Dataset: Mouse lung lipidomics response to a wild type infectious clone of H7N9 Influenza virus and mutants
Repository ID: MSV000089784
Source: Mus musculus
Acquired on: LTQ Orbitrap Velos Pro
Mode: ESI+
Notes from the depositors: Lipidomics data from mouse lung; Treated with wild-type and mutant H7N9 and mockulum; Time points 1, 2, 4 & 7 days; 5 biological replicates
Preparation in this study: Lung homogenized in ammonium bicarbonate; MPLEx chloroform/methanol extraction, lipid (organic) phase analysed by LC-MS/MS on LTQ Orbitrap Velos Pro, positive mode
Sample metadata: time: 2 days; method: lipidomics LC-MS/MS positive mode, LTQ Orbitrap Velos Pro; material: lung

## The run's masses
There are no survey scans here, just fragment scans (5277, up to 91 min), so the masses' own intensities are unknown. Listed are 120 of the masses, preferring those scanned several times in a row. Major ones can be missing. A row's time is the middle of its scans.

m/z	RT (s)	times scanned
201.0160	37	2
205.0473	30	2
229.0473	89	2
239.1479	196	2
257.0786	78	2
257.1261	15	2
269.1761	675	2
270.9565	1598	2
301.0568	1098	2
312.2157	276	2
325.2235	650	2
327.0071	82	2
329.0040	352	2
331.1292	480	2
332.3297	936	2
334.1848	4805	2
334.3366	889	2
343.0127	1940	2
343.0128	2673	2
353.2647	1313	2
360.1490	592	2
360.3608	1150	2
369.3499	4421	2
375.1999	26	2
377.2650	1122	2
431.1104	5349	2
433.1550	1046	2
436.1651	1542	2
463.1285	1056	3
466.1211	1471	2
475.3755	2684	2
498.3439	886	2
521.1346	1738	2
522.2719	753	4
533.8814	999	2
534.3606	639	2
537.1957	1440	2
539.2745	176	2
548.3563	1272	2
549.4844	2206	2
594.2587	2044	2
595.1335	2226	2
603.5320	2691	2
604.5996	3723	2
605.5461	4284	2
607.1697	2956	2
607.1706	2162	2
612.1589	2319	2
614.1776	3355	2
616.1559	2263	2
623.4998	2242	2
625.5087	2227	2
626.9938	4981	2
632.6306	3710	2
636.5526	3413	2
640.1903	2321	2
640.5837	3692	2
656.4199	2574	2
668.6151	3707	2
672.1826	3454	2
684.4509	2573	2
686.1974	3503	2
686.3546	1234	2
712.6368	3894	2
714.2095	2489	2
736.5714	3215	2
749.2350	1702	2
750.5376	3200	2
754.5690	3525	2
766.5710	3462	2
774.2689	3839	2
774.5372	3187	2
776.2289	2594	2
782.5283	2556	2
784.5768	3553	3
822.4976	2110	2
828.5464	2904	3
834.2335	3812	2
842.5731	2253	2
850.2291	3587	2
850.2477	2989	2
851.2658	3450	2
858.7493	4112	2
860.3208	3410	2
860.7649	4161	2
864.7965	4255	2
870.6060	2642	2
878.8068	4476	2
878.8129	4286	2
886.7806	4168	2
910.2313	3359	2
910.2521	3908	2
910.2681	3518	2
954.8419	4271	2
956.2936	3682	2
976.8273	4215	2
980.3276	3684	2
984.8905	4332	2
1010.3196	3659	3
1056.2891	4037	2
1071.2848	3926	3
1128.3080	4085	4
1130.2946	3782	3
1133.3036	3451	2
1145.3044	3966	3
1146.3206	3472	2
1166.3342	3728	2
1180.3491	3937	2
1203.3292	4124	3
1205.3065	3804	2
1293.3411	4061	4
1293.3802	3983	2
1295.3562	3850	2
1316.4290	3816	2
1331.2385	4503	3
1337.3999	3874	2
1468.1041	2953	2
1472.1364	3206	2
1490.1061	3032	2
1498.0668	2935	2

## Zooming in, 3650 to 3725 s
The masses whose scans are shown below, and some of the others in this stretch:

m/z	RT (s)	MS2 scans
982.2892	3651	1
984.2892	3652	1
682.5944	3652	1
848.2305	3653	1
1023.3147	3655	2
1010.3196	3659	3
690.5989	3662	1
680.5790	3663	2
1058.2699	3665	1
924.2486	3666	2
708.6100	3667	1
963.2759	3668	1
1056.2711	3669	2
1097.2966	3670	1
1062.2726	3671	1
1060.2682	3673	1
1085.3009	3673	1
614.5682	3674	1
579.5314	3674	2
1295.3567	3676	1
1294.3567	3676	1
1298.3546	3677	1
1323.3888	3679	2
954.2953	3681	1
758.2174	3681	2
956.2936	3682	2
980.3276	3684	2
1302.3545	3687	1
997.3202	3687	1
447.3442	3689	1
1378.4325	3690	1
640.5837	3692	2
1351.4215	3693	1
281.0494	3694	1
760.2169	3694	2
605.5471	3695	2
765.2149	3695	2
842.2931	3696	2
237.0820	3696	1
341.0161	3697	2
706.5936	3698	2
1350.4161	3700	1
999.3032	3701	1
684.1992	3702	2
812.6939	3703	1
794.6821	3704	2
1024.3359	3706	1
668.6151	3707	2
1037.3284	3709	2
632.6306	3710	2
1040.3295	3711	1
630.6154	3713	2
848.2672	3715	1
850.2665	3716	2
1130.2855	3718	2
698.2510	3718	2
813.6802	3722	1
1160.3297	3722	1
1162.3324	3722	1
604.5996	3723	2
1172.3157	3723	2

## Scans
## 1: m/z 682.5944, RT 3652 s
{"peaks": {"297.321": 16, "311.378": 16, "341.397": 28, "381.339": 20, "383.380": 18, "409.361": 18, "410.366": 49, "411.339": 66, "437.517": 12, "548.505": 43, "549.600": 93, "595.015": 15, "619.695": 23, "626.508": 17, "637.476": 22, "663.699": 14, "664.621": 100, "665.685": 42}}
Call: Ion formula probably C41H80NO6+. Some main peaks are unassigned, so the spectrum may be mixed.

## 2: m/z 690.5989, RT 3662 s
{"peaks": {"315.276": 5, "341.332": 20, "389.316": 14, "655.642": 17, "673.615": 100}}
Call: Reads as inorganic or metal-containing ion.

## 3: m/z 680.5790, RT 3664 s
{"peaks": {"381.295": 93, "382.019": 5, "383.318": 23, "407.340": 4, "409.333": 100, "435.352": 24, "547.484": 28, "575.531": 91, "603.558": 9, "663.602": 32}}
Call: The ion is C41H78NO6+. This scan alone may not settle the call.

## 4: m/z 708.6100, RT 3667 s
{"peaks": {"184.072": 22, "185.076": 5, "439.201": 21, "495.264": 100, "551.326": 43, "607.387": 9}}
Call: Ion formula probably C43H82NO6+. This spectrum alone may not be enough to confirm it. Some main peaks are unassigned, so the spectrum may be mixed.

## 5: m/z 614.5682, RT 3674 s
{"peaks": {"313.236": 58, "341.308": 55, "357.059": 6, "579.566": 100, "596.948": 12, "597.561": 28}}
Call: The ion is C37H76NO5+.

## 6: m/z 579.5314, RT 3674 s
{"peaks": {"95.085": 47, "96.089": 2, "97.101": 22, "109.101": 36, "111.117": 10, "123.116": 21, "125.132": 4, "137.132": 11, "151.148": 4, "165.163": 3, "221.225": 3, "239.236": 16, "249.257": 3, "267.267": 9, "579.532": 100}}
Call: Ion formula probably C37H71O4+.
Peak assignments: m/z 95.085 C7H11+; m/z 97.101 C7H13+; m/z 109.101 C8H13+; m/z 111.117 C8H15+; m/z 123.116 C9H15+; m/z 125.132 C9H17+; m/z 137.132 C10H17+; m/z 151.148 C11H19+; m/z 165.163 C12H21+; m/z 221.225 C16H29+; m/z 239.236 C16H31O+; m/z 249.257 C18H33+; m/z 267.267 C18H35O+; m/z 579.532 precursor

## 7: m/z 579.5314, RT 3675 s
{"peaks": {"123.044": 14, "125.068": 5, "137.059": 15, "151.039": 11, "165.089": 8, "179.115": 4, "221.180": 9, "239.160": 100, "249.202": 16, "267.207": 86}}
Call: The ion is C37H71O4+. This scan alone may not settle the call.

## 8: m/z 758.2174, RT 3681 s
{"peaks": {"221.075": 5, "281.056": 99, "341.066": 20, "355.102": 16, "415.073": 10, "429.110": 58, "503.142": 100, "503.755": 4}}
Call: Reads as siloxane background ion. This scan alone may not settle the call.

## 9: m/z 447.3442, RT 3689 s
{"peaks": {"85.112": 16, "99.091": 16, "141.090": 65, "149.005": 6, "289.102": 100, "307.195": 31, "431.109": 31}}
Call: Ion formula probably C28H47O4+. Some main peaks are unassigned, so the spectrum may be mixed.

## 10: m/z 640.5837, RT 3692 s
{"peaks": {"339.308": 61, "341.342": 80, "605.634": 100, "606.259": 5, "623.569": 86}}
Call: Ion formula probably C39H78NO5+. Some main peaks are unassigned, so the spectrum may be mixed.

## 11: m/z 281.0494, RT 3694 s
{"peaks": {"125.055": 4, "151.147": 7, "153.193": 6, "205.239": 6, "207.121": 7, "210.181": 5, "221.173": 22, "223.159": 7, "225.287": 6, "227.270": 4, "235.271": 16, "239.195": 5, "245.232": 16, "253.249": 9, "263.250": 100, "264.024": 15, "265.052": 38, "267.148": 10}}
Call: Losses from the precursor: NH3 to 264.024.

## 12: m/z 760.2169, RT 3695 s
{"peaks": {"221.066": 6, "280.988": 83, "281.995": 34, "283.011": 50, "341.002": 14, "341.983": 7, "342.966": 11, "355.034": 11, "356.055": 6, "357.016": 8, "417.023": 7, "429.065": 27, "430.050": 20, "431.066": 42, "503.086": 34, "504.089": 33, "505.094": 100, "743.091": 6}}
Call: Reads as siloxane background ion. This scan alone may not settle the call.

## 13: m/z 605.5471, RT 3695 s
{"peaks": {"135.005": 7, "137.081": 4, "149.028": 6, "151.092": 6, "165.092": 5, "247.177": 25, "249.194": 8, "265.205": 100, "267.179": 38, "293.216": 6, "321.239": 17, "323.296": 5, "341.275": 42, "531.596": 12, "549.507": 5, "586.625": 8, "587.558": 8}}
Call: The ion is C39H73O4+. This scan alone may not settle the call. Some main peaks are unassigned, so the spectrum may be mixed.

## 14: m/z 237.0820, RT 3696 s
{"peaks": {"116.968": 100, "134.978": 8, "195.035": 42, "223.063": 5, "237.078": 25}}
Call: Reads as inorganic or metal-containing ion.

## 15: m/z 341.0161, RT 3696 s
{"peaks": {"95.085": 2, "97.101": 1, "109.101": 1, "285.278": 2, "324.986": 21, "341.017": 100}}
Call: Small ions: 109.101 C8H13+, 95.085 C7H11+. Tentative formulas, best first: C10H15O9P2+, score 0.31.

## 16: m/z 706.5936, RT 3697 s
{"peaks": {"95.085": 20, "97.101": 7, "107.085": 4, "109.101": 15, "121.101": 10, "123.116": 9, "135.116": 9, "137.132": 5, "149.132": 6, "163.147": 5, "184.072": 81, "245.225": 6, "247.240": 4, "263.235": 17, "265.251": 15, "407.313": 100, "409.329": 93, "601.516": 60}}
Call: Small ions: 149.132 C11H17+, 135.116 C10H15+, 123.116 C9H15+, 121.101 C9H13+, 109.101 C8H13+, 97.101 C7H13+, 95.085 C7H11+.

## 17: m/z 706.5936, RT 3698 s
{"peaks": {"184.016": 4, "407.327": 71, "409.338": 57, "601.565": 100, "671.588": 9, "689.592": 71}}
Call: Ion formula probably C43H80NO6+.

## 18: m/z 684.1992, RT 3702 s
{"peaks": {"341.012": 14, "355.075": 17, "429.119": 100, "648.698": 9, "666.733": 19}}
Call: Reads as siloxane background ion. This scan alone may not settle the call.

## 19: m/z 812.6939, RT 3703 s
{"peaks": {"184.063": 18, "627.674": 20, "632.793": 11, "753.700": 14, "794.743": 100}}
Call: Ion formula probably C48H94NO8+. Some main peaks are unassigned, so the spectrum may be mixed.

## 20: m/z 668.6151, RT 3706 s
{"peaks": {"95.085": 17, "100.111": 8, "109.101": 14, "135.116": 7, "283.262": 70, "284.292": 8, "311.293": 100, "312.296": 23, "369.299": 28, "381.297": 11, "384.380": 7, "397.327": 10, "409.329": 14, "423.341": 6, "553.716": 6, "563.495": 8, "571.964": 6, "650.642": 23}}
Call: Ion formula probably C41H82NO5+.
Peak assignments: m/z 95.085 C7H11+; m/z 109.101 C8H13+; m/z 135.116 C10H15+; m/z 283.262 C18H35O2+; m/z 311.293 C20H39O2+; m/z 369.299 C22H41O4+; m/z 384.380 C24H50NO2+

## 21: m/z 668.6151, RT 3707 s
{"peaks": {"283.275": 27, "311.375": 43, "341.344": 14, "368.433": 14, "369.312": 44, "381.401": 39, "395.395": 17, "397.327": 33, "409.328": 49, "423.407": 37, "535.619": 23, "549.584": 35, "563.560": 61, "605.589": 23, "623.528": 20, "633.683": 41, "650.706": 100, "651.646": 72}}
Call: Ion formula probably C41H82NO5+. Some main peaks are unassigned, so the spectrum may be mixed.

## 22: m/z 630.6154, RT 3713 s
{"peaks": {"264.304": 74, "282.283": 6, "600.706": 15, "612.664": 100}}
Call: The ion is C42H80NO2+. This scan alone may not settle the call. Some main peaks are unassigned, so the spectrum may be mixed.

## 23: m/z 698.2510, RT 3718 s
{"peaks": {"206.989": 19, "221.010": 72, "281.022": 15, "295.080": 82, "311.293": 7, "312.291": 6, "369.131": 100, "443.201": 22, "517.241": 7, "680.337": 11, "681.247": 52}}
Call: Reads as siloxane background ion. This scan alone may not settle the call.

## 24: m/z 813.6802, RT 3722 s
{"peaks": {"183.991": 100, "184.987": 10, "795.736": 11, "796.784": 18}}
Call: Ion formula probably C47H94N2O6P+.
Peak assignments: m/z 183.991 C7H5O4P+•; m/z 184.987 C6H4NO4P+•

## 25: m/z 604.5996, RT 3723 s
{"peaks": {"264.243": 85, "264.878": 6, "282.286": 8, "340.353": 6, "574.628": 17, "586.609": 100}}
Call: The ion is C40H78NO2+. This scan alone may not settle the call. Some main peaks are unassigned, so the spectrum may be mixed.

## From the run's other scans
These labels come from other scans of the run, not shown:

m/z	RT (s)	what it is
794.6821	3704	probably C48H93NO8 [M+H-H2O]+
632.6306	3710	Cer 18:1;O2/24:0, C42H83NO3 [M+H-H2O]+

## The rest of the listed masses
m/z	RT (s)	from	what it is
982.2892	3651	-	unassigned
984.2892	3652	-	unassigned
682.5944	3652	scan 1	tentatively C41H80NO6+ (the spectrum may be mixed)
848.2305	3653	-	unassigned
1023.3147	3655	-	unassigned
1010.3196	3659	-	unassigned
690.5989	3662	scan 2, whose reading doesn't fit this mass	unassigned
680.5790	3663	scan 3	probably C41H78NO6+
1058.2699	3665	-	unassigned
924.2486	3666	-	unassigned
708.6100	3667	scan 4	tentatively C43H82NO6+ (the spectrum may be mixed)
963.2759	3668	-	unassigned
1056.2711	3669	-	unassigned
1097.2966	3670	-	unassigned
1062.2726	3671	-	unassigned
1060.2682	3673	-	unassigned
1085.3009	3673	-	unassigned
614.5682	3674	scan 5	probably C37H76NO5+
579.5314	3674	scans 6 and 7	tentatively C37H71O4+
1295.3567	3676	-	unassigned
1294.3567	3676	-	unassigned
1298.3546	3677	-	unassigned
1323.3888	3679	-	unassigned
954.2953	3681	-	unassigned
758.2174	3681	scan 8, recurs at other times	probably a siloxane background ion (perhaps background, or a peak's tail)
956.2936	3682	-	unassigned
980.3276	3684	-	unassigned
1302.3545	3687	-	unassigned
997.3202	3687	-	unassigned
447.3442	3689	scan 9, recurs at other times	tentatively C28H47O4+ (the spectrum may be mixed) (perhaps background, or a peak's tail)
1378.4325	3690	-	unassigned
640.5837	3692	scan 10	tentatively C39H78NO5+ (the spectrum may be mixed)
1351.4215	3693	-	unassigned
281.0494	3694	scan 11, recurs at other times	unassigned (perhaps background, or a peak's tail)
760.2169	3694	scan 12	probably a siloxane background ion
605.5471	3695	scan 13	probably C39H73O4+ (the spectrum may be mixed)
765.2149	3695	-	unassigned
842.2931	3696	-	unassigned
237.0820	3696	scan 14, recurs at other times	probably an inorganic or metal-containing ion (perhaps background, or a peak's tail)
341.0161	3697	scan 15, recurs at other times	unassigned (perhaps background, or a peak's tail)
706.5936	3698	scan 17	tentatively C43H80NO6+
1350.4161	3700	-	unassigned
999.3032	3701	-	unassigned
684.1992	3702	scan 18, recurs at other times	probably a siloxane background ion (perhaps background, or a peak's tail)
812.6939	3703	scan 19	tentatively C48H94NO8+ (the spectrum may be mixed)
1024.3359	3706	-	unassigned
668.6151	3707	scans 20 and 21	tentatively C41H82NO5+
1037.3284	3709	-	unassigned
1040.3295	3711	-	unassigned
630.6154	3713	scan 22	probably C42H80NO2+ (the spectrum may be mixed)
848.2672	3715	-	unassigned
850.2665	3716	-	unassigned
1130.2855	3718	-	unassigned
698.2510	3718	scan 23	probably a siloxane background ion
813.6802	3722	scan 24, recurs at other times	tentatively C47H94N2O6P+ (perhaps background, or a peak's tail)
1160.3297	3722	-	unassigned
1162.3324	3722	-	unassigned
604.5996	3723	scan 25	probably C40H78NO2+ (the spectrum may be mixed)
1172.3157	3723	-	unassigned